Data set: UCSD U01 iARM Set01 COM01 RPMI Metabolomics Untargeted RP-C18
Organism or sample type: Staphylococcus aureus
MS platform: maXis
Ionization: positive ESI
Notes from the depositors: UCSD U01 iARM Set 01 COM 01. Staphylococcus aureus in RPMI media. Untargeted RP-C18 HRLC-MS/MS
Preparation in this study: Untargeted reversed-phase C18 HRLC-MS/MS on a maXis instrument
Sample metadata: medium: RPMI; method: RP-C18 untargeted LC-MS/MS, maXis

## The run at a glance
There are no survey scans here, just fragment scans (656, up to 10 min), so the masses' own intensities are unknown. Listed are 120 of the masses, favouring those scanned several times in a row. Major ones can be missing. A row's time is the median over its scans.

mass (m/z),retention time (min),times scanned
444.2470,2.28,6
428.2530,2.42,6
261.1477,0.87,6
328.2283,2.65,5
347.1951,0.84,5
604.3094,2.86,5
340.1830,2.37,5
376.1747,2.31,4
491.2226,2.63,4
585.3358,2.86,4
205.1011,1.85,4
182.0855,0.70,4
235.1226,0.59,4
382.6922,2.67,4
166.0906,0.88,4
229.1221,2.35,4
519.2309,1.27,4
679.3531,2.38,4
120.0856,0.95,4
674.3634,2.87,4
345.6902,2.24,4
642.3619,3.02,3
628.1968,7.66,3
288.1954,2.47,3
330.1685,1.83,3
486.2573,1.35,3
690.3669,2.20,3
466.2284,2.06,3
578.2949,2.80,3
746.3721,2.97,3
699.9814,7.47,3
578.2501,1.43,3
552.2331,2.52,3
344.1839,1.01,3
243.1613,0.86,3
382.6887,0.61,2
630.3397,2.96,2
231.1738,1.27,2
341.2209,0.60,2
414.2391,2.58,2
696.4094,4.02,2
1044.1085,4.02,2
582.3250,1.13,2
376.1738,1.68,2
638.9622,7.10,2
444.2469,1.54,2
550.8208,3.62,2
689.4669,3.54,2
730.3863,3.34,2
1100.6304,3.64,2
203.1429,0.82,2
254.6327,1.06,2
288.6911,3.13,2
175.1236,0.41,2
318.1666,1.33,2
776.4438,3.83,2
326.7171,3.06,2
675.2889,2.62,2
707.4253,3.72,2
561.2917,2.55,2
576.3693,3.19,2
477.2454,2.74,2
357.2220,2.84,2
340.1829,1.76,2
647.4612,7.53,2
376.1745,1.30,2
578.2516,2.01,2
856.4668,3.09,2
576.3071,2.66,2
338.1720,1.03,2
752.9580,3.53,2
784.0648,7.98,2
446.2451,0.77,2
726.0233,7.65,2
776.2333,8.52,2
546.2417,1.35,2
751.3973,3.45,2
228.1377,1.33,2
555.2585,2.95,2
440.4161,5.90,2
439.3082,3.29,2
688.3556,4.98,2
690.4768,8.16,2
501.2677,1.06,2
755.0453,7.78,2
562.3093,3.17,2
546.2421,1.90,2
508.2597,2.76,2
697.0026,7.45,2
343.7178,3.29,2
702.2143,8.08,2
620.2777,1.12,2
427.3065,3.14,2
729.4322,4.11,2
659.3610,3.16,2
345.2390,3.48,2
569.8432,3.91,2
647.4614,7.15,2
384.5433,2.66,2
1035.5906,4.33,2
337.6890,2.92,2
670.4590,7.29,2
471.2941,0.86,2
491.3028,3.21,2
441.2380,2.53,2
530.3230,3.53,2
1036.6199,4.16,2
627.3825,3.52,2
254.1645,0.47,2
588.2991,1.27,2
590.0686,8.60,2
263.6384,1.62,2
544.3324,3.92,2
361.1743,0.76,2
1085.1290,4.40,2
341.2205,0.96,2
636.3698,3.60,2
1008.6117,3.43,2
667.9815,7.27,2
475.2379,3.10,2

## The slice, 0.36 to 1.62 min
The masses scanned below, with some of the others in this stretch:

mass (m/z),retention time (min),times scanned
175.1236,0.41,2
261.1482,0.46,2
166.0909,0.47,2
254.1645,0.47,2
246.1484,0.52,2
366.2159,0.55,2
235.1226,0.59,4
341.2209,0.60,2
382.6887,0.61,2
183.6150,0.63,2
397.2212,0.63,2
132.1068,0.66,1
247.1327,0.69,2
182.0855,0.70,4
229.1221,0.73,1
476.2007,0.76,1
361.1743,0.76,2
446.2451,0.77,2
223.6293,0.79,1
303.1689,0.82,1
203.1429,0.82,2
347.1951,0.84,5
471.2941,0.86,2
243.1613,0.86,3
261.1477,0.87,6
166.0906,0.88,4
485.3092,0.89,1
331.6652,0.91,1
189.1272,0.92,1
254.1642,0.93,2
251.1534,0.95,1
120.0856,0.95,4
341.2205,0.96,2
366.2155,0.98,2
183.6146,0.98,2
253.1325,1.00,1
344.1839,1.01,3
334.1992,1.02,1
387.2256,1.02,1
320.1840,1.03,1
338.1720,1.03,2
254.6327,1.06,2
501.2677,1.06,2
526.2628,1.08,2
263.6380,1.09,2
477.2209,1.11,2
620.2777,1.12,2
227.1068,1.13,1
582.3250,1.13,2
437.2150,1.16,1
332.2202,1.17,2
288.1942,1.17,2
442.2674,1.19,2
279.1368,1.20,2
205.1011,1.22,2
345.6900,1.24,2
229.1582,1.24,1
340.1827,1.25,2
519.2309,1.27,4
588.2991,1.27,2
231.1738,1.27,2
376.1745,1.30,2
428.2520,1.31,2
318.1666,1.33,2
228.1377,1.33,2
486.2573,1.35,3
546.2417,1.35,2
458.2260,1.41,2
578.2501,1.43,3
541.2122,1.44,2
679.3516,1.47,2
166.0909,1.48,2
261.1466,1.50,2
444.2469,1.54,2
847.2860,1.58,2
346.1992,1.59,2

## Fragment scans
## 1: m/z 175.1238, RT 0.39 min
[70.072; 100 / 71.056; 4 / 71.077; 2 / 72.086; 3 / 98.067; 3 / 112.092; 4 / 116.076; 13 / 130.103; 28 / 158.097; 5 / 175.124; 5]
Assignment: Mass differences fit CH3NO to 130.103. No confident formula. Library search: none.

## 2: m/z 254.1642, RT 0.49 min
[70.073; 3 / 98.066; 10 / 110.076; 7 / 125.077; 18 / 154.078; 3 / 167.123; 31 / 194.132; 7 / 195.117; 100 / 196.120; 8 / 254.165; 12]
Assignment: Tentative composition C11H20N5O2+. This scan alone may not settle the call. Some main peaks are unassigned, so the spectrum may be mixed.

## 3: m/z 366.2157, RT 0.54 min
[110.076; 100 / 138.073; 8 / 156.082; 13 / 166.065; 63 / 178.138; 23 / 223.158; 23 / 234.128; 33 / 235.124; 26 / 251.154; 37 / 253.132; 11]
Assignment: C17H28N5O4+; most likely C17H27N5O4 as [M+H]+. No structure assigned. This scan alone may not settle the call.
Peaks: 235.124: C16H15N2+; 166.065: C12H8N+; 156.082: C11H10N+
Candidates for C17H27N5O4 [M+H]+, with the chance of each: CC(C)CC(N)C(=O)NC(Cc1cnc[nH]1)C(=O)N1CCCC1C(=O)O, p=38%; CCC(C)C(N)C(=O)NC(Cc1cnc[nH]1)C(=O)N1CCCC1C(=O)O, p=9%; something else, p=53%

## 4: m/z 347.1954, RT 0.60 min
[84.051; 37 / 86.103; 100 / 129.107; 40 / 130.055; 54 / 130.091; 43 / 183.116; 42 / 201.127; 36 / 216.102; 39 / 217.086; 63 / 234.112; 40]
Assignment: Tentative composition C14H27N4O6+. This scan alone may not settle the call. Some main peaks are unassigned, so the spectrum may be mixed.

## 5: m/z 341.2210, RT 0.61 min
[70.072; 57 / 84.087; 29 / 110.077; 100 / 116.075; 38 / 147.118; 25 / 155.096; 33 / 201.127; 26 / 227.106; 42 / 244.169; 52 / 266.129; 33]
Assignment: Reads as calcium adduct ion (CaC15H36NO3Na+).

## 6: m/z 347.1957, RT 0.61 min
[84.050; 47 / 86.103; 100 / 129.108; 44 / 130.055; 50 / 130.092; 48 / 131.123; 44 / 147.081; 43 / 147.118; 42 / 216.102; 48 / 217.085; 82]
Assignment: C14H27N4O6+; most likely C14H26N4O6 as [M+H]+. No structure assigned. Some main peaks are unassigned, so the spectrum may be mixed.

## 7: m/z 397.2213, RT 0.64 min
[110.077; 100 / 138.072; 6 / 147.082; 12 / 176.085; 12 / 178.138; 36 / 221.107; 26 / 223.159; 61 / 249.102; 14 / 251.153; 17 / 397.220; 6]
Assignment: Tentative composition C17H29N6O5+.

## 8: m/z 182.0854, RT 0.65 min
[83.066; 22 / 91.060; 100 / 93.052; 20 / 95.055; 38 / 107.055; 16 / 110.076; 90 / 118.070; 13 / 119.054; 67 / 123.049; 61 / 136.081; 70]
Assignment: Mass differences fit CH2O2 to 136.081, CH2O2 + H2O to 118.070. No confident formula. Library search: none.

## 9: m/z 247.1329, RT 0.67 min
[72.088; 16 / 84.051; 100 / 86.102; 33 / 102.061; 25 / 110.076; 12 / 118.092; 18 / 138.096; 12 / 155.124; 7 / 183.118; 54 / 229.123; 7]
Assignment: Tentative composition C15H19O3+. This spectrum alone may not be enough to confirm it. Some main peaks are unassigned, so the spectrum may be mixed.

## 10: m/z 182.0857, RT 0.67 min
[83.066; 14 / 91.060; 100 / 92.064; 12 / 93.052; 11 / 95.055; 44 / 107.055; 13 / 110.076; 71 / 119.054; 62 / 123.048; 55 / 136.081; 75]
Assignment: Mass differences fit CH2O2 to 136.081, C2H5NO2 to 107.055. No confident formula. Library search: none.

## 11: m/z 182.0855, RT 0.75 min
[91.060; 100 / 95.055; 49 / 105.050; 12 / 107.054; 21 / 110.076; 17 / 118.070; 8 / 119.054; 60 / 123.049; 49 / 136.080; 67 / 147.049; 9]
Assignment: Mass differences fit CH2O2 to 136.080, C2H5NO2 to 107.054. No confident formula. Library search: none.

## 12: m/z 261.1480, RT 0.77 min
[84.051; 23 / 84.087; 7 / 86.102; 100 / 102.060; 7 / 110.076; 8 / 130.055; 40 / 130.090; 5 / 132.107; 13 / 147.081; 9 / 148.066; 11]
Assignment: Tentative composition C11H21N2O5+. This spectrum alone may not be enough to confirm it. Some main peaks are unassigned, so the spectrum may be mixed.

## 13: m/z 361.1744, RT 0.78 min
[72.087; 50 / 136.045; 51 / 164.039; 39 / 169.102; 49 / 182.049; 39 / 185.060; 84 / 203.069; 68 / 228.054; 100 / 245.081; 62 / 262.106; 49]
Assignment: Tentative composition C14H25N4O7+.
Peaks: 203.069: C12H11O3+; 185.060: C12H9O2+
Candidates for C14H24N4O7 [M+H]+, with the chance of each: Val-Asn-Glu, CC(C)C(N)C(=O)NC(CC(N)=O)C(=O)NC(CCC(=O)O)C(=O)O, p=28%; something else, p=72%

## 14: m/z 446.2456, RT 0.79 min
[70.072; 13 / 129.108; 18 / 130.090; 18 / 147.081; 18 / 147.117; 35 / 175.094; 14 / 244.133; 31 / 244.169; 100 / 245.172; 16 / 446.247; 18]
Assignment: C19H36N5O5S+; most likely C19H35N5O5S as [M+H]+. No structure assigned. Likely class: Polypeptides. This scan alone may not settle the call.
Peaks: 446.247: C19H36N5O5S+ precursor; 244.169: C16H22NO+; 244.133: C15H18NO2+; 147.117: C11H15+; 147.081: C10H11O+
Candidates for C19H35N5O5S [M+H]+, with the chance of each: CSCCC(N)C(=O)NC(C)C(=O)N1CCCC1C(=O)NC(CCCCN)C(=O)O (in silico), p=17%; something else, p=83%

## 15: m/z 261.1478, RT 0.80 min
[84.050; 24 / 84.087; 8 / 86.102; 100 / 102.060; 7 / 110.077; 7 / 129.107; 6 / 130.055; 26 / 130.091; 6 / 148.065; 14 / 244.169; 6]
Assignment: Tentative composition C11H21N2O5+. This spectrum alone may not be enough to confirm it. Some main peaks are unassigned, so the spectrum may be mixed.

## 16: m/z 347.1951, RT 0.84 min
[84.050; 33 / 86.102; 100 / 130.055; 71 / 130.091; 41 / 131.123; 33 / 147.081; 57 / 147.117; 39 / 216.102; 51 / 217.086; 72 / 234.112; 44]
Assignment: C14H27N4O6+; most likely C14H26N4O6 as [M+H]+. No structure assigned. Some main peaks are unassigned, so the spectrum may be mixed.

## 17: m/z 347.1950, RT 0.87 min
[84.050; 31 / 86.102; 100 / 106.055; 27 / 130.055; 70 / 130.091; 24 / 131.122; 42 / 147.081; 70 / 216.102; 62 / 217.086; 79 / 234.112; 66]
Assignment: C14H27N4O6+; most likely C14H26N4O6 as [M+H]+. No structure assigned.
Peaks: 234.112: C13H16NO3+; 216.102: C13H14NO2+; 147.081: C10H11O+

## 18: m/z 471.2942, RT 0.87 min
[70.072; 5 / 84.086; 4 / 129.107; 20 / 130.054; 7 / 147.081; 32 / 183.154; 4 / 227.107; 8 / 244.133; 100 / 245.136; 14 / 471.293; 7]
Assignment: C21H39N6O6+; most likely C21H38N6O6 as [M+H]+. No structure assigned.
Peaks: 471.293: C21H39N6O6+ precursor; 244.133: C15H18NO2+; 147.081: C10H11O+
Candidates for C21H38N6O6 [M+H]+, with the chance of each: CC(C)C(NC(=O)C(N)CCCCN)C(=O)N1CCCC1C(=O)NC(CCC(N)=O)C(=O)O (in silico), p=18%; something else, p=82%

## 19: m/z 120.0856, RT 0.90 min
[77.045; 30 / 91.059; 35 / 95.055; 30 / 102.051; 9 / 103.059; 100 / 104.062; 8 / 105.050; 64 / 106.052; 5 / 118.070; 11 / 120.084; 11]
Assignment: Tentative composition C5H14NS+. This spectrum alone may not be enough to confirm it. Some main peaks are unassigned, so the spectrum may be mixed.

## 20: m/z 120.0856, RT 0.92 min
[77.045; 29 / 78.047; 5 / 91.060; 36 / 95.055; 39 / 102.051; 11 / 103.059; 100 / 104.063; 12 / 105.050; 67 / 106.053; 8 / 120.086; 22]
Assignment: Tentative composition C5H14NS+. This spectrum alone may not be enough to confirm it. Some main peaks are unassigned, so the spectrum may be mixed.

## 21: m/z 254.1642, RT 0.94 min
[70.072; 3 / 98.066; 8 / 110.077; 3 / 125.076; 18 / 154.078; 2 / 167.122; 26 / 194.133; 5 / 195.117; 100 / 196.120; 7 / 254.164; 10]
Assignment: Tentative composition C11H20N5O2+. This scan alone may not settle the call. Some main peaks are unassigned, so the spectrum may be mixed.

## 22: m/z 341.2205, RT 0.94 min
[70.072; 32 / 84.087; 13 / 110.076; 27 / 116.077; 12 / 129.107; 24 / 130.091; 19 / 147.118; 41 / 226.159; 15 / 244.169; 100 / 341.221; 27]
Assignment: Likely prolylprolyllysine, NCCCCC(NC(=O)C1CCCN1C(=O)C1CCCN1)C(=O)O or a close isomer (C16H28N4O4, [M+H]+).

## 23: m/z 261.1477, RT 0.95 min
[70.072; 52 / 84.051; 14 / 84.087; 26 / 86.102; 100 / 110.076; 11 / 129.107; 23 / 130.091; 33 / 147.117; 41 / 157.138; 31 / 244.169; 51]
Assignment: Tentative composition C11H21N2O5+. This spectrum alone may not be enough to confirm it. Some main peaks are unassigned, so the spectrum may be mixed.

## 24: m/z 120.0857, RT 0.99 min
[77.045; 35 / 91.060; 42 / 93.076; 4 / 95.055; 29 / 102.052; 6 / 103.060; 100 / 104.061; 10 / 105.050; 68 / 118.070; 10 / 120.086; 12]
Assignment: Tentative composition C5H14NS+. This spectrum alone may not be enough to confirm it. Some main peaks are unassigned, so the spectrum may be mixed.

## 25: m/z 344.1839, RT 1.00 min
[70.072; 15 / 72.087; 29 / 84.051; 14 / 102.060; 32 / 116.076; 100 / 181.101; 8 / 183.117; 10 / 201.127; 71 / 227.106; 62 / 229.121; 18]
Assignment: Tentative composition C15H26N3O6+. Some main peaks are unassigned, so the spectrum may be mixed.

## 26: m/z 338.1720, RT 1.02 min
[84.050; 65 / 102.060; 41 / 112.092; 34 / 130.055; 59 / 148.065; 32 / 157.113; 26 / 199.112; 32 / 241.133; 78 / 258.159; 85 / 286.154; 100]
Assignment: Tentative composition C16H24N3O5+. This spectrum alone may not be enough to confirm it.

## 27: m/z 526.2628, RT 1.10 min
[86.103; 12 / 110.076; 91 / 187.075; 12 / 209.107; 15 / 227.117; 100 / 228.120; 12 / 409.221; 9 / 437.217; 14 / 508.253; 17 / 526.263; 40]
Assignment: [M+H]+ of C22H35N7O8; a weak lead is CC(C)CC(NC(=O)CNC(=O)C(N)CCC(=O)O)C(=O)NC(Cc1cnc[nH]1)C(=O)NC(C)C(=O)O or something close to it. Likely class: Polypeptides. This scan alone may not settle the call.
Peaks: 526.263: C22H36N7O8+ precursor; 508.253: C22H34N7O7+ (loss of H2O); 437.217: C19H29N6O6+ (loss of C3H7NO2); 409.221: C18H29N6O5+; 227.117: C14H15N2O+; 209.107: C14H13N2+; 187.075: C12H11O2+
Candidates for C22H35N7O8 [M+H]+, with the chance of each: CC(C)CC(NC(=O)CNC(=O)C(N)CCC(=O)O)C(=O)NC(Cc1cnc[nH]1)C(=O)NC(C)C(=O)O, p=22%; CCC(C)C(NC(=O)CNC(=O)C(N)CCC(=O)O)C(=O)NC(Cc1cnc[nH]1)C(=O)NC(C)C(=O)O (in silico), p=3%; something else, p=75%

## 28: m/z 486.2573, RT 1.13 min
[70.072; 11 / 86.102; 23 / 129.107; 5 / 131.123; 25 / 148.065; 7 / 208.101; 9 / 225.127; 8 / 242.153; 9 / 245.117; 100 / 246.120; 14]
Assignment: Tentative composition C21H36N5O8+.
Peaks: 245.117: C15H17O3+; 242.153: C16H20NO+; 225.127: C16H17O+

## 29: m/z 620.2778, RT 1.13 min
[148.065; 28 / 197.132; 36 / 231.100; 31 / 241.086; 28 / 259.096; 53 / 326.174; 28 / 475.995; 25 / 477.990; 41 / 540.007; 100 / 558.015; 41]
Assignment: C25H42N5O13+; most likely C25H41N5O13 as [M+H]+. No structure assigned. Likely class: Polypeptides.
Peaks: 241.086: C15H13O3+; 197.132: C15H17+

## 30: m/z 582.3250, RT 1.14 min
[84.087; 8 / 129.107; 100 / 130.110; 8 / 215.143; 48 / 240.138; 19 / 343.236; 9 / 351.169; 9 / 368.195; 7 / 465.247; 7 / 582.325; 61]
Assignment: C26H44N7O8+; most likely C26H43N7O8 as [M+H]+. No structure assigned.

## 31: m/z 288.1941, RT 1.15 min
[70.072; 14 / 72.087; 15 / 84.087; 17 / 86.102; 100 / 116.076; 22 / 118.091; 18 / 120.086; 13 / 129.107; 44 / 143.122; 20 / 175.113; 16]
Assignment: Tentative composition C13H26N3O4+. This spectrum alone may not be enough to confirm it. Some main peaks are unassigned, so the spectrum may be mixed.

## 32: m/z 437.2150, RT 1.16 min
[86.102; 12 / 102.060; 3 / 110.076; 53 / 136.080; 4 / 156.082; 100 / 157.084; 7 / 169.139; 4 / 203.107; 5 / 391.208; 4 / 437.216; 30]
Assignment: Tentative formulas, best first: C25H27F2N4O+ 0.09. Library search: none.

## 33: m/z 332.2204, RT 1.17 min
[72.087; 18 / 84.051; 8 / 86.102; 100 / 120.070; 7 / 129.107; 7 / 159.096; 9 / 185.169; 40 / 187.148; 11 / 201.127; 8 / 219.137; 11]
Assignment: Tentative composition C15H30N3O5+. Some main peaks are unassigned, so the spectrum may be mixed.

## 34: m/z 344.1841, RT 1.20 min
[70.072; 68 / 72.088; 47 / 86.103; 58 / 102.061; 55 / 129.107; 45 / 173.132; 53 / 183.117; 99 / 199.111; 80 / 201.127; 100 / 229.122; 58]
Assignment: Tentative composition C15H26N3O6+. This spectrum alone may not be enough to confirm it. Some main peaks are unassigned, so the spectrum may be mixed.

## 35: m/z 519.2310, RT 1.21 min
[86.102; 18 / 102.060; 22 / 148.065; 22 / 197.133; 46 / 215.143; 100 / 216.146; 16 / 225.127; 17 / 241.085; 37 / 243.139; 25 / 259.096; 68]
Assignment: C21H35N4O11+; most likely C21H34N4O11 as [M+H]+. No structure assigned. Likely class: Polypeptides. This scan alone may not settle the call.
Peaks: 243.139: C16H19O2+; 241.085: C15H13O3+; 225.127: C16H17O+; 215.143: C15H19O+; 197.133: C15H17+
Candidates for C21H34N4O11 [M+H]+, with the chance of each: CC(C)CC(NC(=O)C(N)CCC(=O)O)C(=O)NC(CCC(=O)O)C(=O)NC(CCC(=O)O)C(=O)O (in silico), p=13%; something else, p=87%

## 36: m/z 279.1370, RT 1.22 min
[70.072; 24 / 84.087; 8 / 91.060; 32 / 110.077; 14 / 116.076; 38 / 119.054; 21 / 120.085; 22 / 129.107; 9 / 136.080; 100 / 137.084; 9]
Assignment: The ion is C14H19N2O4+. This scan alone may not settle the call. Some main peaks are unassigned, so the spectrum may be mixed.

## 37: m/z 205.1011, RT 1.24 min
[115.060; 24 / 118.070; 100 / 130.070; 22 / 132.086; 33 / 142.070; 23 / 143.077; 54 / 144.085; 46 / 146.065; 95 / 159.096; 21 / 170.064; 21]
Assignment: Mass differences fit H2O + NH3 to 170.064, CH2O2 to 159.096, C2H5NO2 to 130.070. Tentative formulas, best first: C8H17N2O2S+ 0.89. The first would be C8H16N2O2S as [M+H]+. Under C8H17N2O2S+: assigned ions: 170.064 C8H12NOS+, 159.096 C7H15N2S+, 146.065 C6H12NOS+, 144.085 C7H14NS+, 142.070 C7H12NS+, 132.086 C6H14NS+, 130.070 C6H12NS+, 118.070 C5H12NS+. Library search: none.

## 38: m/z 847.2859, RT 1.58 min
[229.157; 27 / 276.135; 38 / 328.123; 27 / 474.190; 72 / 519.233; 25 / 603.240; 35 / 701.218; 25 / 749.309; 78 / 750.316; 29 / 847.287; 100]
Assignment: C32H48N8O17P+; most likely C32H47N8O17P as [M+H]+. No structure assigned.
Peaks: 847.287: C32H48N8O17P+ precursor; 749.309: C32H45N8O13+ (loss of H3PO4)
Candidates for C32H47N8O17P [M+H]+, with the chance of each: NC(=O)CCC(NC(=O)C(CCC(=O)O)NC(=O)C(CCC(=O)O)NC(=O)C(COP(=O)(O)O)NC(=O)C(CCC(N)=O)NC(=O)C(N)Cc1ccccc1)C(=O)O (in silico), p=13%; something else, p=87%

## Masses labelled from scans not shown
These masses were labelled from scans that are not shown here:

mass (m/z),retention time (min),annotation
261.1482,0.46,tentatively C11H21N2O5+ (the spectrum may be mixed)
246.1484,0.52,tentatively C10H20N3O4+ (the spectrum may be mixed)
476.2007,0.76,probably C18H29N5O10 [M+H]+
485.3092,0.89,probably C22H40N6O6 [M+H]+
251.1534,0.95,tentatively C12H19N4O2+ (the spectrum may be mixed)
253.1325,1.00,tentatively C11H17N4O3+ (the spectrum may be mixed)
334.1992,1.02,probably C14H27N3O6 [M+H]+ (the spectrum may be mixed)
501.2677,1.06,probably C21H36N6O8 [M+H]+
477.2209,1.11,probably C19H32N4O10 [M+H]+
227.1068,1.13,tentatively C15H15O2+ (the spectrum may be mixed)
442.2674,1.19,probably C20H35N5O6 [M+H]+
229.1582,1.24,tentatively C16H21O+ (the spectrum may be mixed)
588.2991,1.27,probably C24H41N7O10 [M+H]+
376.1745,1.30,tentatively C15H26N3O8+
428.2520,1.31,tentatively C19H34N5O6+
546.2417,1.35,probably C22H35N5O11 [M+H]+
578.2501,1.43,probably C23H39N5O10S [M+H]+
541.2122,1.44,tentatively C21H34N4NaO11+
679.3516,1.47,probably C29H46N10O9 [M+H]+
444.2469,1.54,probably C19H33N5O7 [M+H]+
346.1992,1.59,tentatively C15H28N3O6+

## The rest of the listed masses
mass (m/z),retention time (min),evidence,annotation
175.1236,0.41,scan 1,unlabelled
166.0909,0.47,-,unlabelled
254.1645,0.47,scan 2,tentatively C11H20N5O2+ (the spectrum may be mixed)
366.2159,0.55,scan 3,probably C17H27N5O4 [M+H]+
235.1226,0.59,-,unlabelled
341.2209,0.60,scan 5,probably a calcium adduct ion
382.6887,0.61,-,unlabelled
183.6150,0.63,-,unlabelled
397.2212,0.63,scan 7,tentatively C17H29N6O5+
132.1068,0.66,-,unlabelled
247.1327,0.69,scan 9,tentatively C15H19O3+ (the spectrum may be mixed)
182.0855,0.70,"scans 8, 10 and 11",unlabelled
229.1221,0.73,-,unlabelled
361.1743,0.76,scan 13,tentatively C14H25N4O7+
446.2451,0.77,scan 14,probably C19H35N5O5S [M+H]+
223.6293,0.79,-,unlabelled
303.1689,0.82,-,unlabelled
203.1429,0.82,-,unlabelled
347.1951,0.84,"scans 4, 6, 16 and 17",probably C14H26N4O6 [M+H]+ (the spectrum may be mixed)
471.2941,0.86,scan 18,probably C21H38N6O6 [M+H]+
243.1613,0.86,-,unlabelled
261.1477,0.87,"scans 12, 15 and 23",tentatively C11H21N2O5+ (the spectrum may be mixed)
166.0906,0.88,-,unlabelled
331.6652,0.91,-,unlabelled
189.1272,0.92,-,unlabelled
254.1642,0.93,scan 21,tentatively C11H20N5O2+ (the spectrum may be mixed)
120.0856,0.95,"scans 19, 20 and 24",tentatively C5H14NS+ (the spectrum may be mixed)
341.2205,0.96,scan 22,"likely prolylprolyllysine or an isomer, C16H28N4O4 [M+H]+"
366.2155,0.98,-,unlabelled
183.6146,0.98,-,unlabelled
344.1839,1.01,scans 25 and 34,tentatively C15H26N3O6+ (the spectrum may be mixed)
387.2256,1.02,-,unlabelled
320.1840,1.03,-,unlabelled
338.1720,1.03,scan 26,tentatively C16H24N3O5+
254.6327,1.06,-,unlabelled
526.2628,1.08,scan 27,"tentatively CC(C)CC(NC(=O)CNC(=O)C(N)CCC(=O)O)C(=O)NC(Cc1cnc[nH]1)C(=O)NC(C)C(=O)O or an isomer, C22H35N7O8 [M+H]+"
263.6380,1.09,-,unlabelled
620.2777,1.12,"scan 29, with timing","probably C25H41N5O13 [M+H]+, though it may just be [M+K]+ of the molecule that gives 582.3250 (C26H43N7O8)"
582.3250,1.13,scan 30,probably C26H43N7O8 [M+H]+
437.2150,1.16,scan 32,unlabelled
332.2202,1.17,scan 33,tentatively C15H30N3O5+ (the spectrum may be mixed)
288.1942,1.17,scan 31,tentatively C13H26N3O4+ (the spectrum may be mixed)
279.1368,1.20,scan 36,probably C14H19N2O4+ (the spectrum may be mixed)
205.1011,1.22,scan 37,unlabelled
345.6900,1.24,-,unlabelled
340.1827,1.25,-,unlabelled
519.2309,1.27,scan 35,probably C21H34N4O11 [M+H]+
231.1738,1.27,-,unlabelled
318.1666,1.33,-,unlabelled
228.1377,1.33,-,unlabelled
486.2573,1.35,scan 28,tentatively C21H36N5O8+
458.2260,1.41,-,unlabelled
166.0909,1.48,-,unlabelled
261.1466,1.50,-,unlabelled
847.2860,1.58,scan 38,probably C32H47N8O17P [M+H]+